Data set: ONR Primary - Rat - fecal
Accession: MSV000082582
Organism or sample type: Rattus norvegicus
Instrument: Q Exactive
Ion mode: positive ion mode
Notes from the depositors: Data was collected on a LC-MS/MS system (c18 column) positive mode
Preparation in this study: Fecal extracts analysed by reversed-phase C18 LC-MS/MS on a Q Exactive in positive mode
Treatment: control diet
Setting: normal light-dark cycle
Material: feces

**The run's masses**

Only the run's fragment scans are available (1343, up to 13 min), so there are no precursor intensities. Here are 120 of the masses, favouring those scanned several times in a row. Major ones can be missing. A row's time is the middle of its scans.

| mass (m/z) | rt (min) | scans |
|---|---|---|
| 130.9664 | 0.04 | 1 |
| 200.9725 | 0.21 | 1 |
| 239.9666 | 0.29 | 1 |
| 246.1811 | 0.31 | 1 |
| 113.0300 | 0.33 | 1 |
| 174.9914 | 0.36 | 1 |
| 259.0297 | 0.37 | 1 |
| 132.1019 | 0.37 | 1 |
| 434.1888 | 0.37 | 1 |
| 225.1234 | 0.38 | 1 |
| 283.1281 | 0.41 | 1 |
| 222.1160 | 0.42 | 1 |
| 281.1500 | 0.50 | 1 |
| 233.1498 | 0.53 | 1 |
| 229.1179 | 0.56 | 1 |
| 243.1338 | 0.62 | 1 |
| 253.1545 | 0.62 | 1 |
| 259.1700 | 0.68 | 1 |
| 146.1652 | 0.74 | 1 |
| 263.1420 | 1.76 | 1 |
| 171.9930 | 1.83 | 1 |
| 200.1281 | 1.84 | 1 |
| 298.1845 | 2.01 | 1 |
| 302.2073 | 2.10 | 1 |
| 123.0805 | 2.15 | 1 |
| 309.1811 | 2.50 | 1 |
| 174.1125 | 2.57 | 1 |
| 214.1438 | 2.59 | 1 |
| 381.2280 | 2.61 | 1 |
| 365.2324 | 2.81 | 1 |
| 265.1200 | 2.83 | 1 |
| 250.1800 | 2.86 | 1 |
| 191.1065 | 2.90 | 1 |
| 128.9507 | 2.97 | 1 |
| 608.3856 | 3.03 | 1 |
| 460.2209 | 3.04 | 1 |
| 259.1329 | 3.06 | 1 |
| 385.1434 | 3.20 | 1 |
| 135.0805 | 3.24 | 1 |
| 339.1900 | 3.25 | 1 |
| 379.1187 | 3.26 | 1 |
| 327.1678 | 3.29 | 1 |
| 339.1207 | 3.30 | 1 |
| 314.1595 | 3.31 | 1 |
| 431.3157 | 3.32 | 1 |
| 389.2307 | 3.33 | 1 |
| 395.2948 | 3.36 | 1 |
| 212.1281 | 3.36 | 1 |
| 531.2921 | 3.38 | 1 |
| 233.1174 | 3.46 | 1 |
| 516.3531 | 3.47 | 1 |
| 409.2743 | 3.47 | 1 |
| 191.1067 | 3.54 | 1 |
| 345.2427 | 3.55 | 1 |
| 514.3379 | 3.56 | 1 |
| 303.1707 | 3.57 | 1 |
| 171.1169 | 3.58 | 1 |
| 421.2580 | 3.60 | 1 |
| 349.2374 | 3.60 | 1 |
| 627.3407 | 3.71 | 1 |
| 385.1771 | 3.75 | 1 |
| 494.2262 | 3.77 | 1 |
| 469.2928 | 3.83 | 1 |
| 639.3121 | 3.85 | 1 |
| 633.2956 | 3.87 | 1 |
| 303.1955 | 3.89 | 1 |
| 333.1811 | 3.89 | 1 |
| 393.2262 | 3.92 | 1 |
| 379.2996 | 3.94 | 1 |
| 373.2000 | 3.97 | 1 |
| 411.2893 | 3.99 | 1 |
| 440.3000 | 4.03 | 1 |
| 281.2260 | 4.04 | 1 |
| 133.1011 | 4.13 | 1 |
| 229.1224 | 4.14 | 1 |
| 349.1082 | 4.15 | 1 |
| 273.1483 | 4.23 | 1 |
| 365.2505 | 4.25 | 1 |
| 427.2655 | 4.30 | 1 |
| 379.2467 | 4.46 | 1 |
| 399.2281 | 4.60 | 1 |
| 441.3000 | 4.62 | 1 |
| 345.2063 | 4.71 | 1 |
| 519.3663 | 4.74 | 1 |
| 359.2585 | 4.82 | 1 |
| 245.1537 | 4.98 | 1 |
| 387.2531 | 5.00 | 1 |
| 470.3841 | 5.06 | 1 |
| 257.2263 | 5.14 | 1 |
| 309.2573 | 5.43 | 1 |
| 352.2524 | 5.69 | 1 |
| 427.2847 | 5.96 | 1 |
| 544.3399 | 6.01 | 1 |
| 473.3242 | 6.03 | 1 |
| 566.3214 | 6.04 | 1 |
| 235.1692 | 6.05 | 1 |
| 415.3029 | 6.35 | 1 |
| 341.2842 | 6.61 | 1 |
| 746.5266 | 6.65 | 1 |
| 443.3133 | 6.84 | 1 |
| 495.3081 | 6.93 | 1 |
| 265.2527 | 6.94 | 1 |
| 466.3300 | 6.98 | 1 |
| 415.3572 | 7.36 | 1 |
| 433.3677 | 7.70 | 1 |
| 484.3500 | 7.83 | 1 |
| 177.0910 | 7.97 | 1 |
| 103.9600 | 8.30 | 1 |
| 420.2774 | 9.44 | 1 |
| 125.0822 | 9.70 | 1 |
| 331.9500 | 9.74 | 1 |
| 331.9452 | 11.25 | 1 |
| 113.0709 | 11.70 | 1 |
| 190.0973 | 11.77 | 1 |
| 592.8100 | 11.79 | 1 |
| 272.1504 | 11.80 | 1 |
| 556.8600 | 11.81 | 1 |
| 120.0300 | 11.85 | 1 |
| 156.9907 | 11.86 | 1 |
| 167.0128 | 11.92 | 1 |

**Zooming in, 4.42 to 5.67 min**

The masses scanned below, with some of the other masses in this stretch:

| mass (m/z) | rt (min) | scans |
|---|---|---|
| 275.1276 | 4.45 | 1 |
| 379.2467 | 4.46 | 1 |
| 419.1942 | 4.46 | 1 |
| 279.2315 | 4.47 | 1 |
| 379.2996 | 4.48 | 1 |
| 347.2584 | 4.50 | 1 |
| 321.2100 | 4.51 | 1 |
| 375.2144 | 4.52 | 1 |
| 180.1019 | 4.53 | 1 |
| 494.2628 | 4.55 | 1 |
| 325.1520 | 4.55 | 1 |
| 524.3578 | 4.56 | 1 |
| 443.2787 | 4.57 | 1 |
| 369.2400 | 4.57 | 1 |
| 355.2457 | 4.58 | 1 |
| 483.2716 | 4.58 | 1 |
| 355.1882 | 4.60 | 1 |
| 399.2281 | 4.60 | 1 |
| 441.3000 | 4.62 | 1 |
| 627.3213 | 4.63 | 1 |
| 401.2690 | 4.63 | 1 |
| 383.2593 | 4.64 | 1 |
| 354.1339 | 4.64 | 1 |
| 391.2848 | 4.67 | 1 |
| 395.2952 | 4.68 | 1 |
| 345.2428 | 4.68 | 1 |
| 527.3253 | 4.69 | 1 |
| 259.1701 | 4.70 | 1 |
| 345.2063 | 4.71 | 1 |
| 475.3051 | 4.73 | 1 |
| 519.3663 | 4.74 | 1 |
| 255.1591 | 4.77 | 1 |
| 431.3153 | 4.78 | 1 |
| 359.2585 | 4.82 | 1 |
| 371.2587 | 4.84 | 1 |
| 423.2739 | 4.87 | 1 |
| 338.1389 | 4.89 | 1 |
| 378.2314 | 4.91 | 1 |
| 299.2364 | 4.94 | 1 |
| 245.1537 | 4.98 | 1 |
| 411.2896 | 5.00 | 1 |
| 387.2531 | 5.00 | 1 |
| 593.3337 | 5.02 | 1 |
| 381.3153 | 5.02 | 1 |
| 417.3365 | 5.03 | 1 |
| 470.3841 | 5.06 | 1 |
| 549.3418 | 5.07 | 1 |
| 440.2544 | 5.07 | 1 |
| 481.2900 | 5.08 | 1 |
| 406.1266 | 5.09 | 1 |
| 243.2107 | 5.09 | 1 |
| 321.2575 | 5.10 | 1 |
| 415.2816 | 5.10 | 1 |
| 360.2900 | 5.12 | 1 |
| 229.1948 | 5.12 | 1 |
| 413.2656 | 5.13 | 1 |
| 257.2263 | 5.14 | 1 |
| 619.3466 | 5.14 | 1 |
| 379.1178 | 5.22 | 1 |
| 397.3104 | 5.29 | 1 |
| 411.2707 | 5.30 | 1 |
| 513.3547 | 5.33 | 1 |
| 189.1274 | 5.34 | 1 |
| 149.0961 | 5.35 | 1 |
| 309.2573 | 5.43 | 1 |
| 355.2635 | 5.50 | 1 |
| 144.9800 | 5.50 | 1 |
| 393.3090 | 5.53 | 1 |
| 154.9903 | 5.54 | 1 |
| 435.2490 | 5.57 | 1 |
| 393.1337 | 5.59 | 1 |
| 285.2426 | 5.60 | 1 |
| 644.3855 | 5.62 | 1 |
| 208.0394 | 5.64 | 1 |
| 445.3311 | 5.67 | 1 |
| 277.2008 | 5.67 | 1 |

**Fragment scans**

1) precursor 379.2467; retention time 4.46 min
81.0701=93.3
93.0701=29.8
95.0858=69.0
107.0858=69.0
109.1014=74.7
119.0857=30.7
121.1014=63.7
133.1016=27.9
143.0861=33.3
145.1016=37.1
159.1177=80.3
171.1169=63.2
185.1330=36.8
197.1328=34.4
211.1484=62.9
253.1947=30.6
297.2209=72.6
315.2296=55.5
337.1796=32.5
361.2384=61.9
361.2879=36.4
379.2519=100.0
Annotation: Ion formula probably C22H35O5+. (p = 0.84)

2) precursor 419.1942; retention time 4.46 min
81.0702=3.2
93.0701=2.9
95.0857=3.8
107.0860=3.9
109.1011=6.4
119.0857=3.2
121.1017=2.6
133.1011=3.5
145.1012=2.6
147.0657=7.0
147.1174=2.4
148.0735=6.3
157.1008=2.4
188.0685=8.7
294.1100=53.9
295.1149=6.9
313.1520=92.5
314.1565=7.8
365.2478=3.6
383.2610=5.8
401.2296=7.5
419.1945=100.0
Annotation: Ion C23H28N2NaO4+, likely [M+Na]+ of C23H28N2O4; structure open. This scan alone may not settle the call. (p = 0.75)

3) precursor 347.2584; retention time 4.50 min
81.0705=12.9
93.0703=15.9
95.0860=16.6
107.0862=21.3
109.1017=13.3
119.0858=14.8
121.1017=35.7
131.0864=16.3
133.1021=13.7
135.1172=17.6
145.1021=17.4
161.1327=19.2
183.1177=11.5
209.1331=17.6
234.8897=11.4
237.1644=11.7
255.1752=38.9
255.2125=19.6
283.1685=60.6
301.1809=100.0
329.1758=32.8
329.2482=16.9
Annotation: Ion formula probably C22H35O3+.

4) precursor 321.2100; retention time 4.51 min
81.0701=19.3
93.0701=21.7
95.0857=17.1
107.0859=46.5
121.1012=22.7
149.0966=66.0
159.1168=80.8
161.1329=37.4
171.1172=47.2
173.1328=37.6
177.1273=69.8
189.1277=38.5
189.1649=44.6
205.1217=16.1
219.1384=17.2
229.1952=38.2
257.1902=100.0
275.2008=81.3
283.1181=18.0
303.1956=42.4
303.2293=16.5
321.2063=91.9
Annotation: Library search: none. No confident formula. Small ions: 173.1328 C13H17+, 171.1172 C13H15+, 161.1329 C12H17+, 159.1168 C12H15+, 107.0859 C8H11+.

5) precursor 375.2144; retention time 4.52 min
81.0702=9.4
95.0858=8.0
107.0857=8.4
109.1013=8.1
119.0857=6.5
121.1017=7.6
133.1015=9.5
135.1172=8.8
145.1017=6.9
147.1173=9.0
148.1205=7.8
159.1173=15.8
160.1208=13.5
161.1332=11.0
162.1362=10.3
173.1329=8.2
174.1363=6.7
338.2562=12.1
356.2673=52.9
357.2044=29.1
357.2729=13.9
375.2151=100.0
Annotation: Ion C20H32NaO5+, likely [M+Na]+ of C20H32O5; structure open. (p = 0.85).
Chance of each structure for C20H32O5 [M+Na]+: CC12CCC3C(CC(O)C4(O)CC(O)CCC34C)C1CCC2C(=O)O: 0.07 | CC12CCC(O)CC1CCC1C2CC(O)C2(C)C(C(=O)O)CCC12O: 0.04 | none of these: 0.89

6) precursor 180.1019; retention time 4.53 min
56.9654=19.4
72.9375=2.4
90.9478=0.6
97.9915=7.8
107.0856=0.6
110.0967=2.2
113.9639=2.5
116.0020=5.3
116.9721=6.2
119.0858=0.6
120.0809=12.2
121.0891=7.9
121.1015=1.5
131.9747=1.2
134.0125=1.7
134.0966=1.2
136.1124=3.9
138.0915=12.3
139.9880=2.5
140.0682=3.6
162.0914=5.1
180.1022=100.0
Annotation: Composition C10H14NO2+; not identified further.

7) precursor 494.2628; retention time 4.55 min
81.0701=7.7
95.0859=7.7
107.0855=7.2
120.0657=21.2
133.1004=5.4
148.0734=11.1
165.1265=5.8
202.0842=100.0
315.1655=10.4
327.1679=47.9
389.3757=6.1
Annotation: Ion formula probably C26H37N3NaO5+. This ion alone may not settle the call. (p = 0.71)

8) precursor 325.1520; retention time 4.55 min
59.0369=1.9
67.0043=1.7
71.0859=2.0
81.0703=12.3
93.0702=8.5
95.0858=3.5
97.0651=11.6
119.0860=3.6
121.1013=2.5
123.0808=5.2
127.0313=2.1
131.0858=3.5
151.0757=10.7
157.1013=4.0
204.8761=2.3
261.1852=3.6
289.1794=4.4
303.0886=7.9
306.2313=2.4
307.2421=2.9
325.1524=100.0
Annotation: Tentatively CCC1=C(C)C(=O)NC1=Cc1[nH]c(C)c(CCC(=O)O)c1C or a related isomer (C17H22N2O3, [M+Na]+). (p = 0.51) Likely class: Tetrapyrroles and derivatives. This ion alone may not settle the call.

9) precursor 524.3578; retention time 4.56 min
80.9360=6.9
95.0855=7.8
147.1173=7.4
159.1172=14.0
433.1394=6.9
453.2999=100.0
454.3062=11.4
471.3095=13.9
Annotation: Assigned product ions: 453.2999 C29H41O4+, 159.1172 C12H15+. Ion C29H50NO7+, likely [M+NH4]+ of C29H46O7; structure open. (p = 0.86).
Chance of each structure for C29H46O7 [M+NH4]+: CC(CCC(=O)OC1CCCOC1=O)C1CCC2C3C(O)CC4CC(O)CCC4(C)C3CC(O)C12C (in silico): 0.07 | COC(=O)CCC(C)C1CCC2C3C(O)CC4CC(O)C(C(C)=O)C(C(C)=O)C4(C)C3CC(O)C12C: 0.04 | CC(CCC(=O)OC1CCOC(=O)C1)C1CCC2C3C(O)CC4CC(O)CCC4(C)C3CC(O)C12C (in silico): 0.03 | none of these: 0.86

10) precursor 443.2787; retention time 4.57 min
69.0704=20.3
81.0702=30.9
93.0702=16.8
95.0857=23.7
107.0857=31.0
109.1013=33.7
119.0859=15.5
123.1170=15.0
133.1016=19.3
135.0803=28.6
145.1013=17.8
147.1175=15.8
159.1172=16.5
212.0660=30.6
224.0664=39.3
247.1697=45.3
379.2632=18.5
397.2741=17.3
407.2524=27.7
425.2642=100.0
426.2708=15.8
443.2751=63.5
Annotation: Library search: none. No confident formula. Mass differences fit CH2O2 to 397.2741, CH2O2 + H2O to 379.2632. Small ions: 109.1013 C8H13+, 107.0857 C8H11+, 95.0857 C7H11+, 81.0702 C6H9+, 69.0704 C5H9+.

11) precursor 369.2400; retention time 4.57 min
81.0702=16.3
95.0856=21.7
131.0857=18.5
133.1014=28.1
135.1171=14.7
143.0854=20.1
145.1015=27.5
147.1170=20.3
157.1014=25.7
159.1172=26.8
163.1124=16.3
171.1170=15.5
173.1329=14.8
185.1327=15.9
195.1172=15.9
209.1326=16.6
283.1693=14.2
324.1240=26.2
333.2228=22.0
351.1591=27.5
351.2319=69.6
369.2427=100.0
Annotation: Ion formula probably C22H34NaO3+. (p = 0.56)

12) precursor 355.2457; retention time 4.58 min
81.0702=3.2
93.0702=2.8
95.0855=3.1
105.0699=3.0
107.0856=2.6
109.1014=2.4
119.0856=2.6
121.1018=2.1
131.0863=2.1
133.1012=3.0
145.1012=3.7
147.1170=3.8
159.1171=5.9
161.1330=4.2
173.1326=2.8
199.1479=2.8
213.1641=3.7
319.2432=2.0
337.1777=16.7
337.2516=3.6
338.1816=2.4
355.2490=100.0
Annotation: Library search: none. No confident formula. Small ions: 161.1330 C12H17+, 159.1171 C12H15+, 147.1170 C11H15+, 145.1012 C11H13+, 81.0702 C6H9+.

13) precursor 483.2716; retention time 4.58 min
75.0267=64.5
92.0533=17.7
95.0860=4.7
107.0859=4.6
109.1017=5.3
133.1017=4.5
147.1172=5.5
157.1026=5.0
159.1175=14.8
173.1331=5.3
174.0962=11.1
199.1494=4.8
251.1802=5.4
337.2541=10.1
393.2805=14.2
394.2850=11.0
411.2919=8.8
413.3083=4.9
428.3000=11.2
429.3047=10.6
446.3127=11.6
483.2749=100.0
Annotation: Ion formula probably C22H44O9P+. This spectrum alone may not be enough to confirm it.

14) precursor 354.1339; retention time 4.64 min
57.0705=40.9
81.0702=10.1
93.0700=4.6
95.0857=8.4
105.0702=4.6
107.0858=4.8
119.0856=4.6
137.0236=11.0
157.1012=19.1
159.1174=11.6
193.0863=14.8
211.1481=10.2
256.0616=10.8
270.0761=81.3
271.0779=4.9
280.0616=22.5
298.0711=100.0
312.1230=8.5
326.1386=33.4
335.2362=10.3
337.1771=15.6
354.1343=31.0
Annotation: Assigned product ions: 326.1386 C19H20NO4+, 298.0711 C16H12NO5+, 280.0616 C16H10NO4+, 270.0761 C15H12NO4+, 157.1012 C12H13+, 57.0705 C4H9+. Composition C20H20NO5+; not identified further. (p = 0.98)

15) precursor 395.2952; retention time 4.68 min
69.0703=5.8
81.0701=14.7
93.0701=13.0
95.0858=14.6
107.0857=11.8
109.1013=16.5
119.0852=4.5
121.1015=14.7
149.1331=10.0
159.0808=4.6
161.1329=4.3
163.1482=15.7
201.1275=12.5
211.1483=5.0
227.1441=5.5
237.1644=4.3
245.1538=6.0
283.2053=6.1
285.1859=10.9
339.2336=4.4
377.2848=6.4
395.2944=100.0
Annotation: Ion formula probably C27H39O2+. (p = 0.76)

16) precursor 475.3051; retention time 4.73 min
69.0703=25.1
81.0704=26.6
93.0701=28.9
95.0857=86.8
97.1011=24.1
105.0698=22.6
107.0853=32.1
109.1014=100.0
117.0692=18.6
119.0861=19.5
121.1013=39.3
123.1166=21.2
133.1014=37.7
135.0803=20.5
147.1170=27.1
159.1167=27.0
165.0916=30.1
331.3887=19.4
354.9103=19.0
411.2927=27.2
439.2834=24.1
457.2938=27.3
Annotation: Fragments: 121.1013 C9H13+, 109.1014 C8H13+, 95.0857 C7H11+. Composition C28H43O6+; not identified further. (p = 0.96)

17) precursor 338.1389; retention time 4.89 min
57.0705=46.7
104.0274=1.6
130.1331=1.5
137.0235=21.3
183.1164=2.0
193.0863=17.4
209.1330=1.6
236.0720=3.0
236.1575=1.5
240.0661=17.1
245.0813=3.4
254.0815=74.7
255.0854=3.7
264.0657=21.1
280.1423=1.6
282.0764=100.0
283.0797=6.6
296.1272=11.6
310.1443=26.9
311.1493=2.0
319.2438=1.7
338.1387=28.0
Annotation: Composition C20H20NO4+; not identified further. (p = 0.92)

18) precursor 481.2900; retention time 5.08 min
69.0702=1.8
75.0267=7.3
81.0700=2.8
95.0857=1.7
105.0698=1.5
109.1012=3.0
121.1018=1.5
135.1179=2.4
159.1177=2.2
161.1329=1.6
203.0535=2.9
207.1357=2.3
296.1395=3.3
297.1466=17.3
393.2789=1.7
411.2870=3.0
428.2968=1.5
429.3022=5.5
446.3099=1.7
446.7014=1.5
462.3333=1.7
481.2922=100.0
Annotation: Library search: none. No confident formula. Small ions: 159.1177 C12H15+, 109.1012 C8H13+, 95.0857 C7H11+, 81.0700 C6H9+, 69.0702 C5H9+.

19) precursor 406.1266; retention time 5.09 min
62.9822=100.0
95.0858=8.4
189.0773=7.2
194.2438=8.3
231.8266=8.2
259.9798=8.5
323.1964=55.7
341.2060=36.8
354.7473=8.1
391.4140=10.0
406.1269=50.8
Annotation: Composition C21H21NNaO6+; not identified further. This ion alone may not settle the call. Much of the strong signal is not assigned to this ion.

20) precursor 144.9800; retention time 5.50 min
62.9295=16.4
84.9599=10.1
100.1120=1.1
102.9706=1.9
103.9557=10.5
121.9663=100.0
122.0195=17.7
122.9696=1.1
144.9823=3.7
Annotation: Likely inorganic or metal-containing ion. (p = 0.80)

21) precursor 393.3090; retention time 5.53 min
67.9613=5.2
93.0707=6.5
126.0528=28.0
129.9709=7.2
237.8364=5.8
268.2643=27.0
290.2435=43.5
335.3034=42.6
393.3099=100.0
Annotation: Ion formula probably C21H42N2NaO3+. (p = 0.79) Likely class: Carboxylic acids and derivatives.

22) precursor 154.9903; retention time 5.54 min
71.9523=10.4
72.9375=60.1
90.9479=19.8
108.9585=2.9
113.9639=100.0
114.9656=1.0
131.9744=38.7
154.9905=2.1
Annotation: Likely inorganic or metal-containing ion. (p = 0.80)

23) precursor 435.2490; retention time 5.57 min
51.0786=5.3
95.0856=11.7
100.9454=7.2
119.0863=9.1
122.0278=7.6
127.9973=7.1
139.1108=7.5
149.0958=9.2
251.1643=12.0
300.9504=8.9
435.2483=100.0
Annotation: Ion formula probably C23H35N2O6+. (p = 0.59).
Chance of each structure for C23H31NO6 [M+NH4]+: COc1cccc(NC(=O)OC2CCC3(C)C4CC(=O)OC4CCC3C2(C)CO)c1: 0.17 | COc1ccc(NC(=O)OC2CCC3(C)C4CC(=O)OC4CCC3C2(C)CO)cc1: 0.06 | none of these: 0.77

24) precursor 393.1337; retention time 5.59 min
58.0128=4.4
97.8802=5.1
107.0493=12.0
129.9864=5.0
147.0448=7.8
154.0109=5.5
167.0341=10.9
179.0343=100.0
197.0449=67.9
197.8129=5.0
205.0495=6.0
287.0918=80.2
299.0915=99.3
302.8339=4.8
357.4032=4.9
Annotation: Ion C23H21O6+, likely [M+H]+ of C23H20O6; structure open. (p = 1.00). Likely class: Diarylheptanoids.
Chance of each structure for C23H20O6 [M+H]+: COc1cc(O)c(Cc2ccccc2O)c(O)c1C(=O)C=Cc1ccc(O)cc1: 0.17 | methylphelligrin A, COc1cc2c(c(O)c1Cc1ccccc1O)C(=O)CC(c1ccc(O)cc1)O2: 0.14 | Methylphelligrin B, COc1cc(O)c2c(c1Cc1ccccc1O)OC(c1ccc(O)cc1)CC2=O: 0.11 | COc1cc(O)c(Cc2ccccc2O)c2c1C(=O)CC(c1ccc(O)cc1)O2 (in silico): 0.10 | none of these: 0.48

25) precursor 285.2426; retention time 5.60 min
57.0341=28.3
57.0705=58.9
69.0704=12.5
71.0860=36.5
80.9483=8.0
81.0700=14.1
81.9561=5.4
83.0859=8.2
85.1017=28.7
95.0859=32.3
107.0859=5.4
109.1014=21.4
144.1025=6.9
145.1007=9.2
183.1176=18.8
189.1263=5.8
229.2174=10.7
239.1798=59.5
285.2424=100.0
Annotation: Composition C17H33O3+; not identified further. (p = 1.00) Likely class: Glycerolipids.

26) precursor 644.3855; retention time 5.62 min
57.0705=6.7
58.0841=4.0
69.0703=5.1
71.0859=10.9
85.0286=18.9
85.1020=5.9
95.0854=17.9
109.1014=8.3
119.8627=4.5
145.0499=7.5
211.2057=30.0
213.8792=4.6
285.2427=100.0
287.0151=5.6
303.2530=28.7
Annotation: Peaks explained: 303.2530 C17H35O4+, 285.2427 C17H33O3+, 211.2057 C14H27O+. Ion formula probably C29H58NO14+.

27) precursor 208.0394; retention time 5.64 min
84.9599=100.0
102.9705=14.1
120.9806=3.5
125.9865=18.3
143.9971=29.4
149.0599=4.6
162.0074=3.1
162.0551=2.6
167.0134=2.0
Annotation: Reads as calcium adduct ion (CaC7H10N3O2+). (p = 0.80)

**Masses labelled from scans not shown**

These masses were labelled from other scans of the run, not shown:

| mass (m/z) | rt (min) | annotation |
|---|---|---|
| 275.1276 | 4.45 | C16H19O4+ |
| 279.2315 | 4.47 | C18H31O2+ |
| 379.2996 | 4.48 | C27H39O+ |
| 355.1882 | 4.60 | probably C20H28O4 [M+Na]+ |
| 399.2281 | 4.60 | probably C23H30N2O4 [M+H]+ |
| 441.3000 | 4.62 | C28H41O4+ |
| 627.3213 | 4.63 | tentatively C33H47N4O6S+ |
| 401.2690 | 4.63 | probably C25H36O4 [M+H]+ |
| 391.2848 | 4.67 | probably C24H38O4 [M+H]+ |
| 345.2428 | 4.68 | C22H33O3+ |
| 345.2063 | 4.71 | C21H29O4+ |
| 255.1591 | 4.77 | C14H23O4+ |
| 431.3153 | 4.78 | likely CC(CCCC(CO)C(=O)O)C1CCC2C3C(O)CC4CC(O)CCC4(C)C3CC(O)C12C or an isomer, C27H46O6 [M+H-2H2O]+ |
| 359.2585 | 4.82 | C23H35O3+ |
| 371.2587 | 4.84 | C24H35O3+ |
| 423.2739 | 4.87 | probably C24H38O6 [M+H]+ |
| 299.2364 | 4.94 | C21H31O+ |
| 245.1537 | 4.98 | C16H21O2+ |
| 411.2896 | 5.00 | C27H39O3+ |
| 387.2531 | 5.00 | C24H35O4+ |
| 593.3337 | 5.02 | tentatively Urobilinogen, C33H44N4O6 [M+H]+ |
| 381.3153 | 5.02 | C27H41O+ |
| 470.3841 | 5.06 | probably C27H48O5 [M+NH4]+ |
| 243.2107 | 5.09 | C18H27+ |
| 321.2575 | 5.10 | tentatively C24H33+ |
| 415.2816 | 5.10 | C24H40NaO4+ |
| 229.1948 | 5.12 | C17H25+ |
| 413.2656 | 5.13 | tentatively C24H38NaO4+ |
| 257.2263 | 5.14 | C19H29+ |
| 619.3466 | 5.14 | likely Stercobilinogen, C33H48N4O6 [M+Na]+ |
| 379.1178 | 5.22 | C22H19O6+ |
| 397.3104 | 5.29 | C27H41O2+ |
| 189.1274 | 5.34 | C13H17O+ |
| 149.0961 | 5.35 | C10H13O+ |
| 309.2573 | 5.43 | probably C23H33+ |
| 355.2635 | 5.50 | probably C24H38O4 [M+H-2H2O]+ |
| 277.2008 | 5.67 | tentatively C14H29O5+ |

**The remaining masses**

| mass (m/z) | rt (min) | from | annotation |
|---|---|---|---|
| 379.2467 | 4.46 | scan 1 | tentatively C22H35O5+ |
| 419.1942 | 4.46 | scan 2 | probably C23H28N2O4 [M+Na]+ |
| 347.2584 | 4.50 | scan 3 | tentatively C22H35O3+ |
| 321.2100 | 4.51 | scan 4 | not assigned |
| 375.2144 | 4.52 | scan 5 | probably C20H32O5 [M+Na]+ |
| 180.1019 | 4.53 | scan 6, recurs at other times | probably C10H14NO2+ (perhaps background, or a peak's tail) |
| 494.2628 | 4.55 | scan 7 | tentatively C26H37N3NaO5+ |
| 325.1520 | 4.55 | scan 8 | tentatively CCC1=C(C)C(=O)NC1=Cc1[nH]c(C)c(CCC(=O)O)c1C or an isomer, C17H22N2O3 [M+Na]+ |
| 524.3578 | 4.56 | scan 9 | probably C29H46O7 [M+NH4]+ |
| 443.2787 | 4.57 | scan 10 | not assigned |
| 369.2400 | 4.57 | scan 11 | tentatively C22H34NaO3+ |
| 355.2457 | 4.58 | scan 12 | not assigned |
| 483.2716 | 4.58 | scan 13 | tentatively C22H44O9P+ |
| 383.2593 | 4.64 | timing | probably [M+H-H2O]+ of the molecule that gives 401.2690 (C25H36O4) |
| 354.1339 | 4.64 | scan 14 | C20H20NO5+ |
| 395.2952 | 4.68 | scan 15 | tentatively C27H39O2+ |
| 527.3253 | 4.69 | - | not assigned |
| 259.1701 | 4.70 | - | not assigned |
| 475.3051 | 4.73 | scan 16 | C28H43O6+ |
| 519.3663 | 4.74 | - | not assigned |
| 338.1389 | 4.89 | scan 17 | C20H20NO4+ |
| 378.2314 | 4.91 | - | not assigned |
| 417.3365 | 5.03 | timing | probably [M+H-2H2O]+ of the molecule that gives 470.3841 (C27H48O5) |
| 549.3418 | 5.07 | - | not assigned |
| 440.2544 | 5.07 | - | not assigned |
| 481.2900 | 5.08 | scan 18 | not assigned |
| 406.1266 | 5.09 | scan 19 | probably C21H21NNaO6+ (the spectrum may be mixed) |
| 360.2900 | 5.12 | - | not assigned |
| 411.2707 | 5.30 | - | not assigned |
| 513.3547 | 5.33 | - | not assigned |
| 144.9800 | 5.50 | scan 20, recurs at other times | probably an inorganic or metal-containing ion (perhaps background, or a peak's tail) |
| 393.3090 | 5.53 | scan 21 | tentatively C21H42N2NaO3+ |
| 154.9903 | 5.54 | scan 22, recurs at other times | probably an inorganic or metal-containing ion (perhaps background, or a peak's tail) |
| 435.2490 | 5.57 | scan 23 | tentatively C23H35N2O6+ |
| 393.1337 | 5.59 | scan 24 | probably C23H20O6 [M+H]+ |
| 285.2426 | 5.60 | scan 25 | C17H33O3+ |
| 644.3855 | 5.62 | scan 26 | tentatively C29H58NO14+ |
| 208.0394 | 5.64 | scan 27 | probably a calcium adduct ion |
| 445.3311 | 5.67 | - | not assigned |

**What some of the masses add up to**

- At 4.63 min, 2 masses probably come from one molecule, C25H36O4: 401.2690 [M+H]+ and 383.2593 [M+H-H2O]+.
- At 5.06 min, 2 masses probably come from one molecule, C27H48O5: 470.3841 [M+NH4]+ and 417.3365 [M+H-2H2O]+.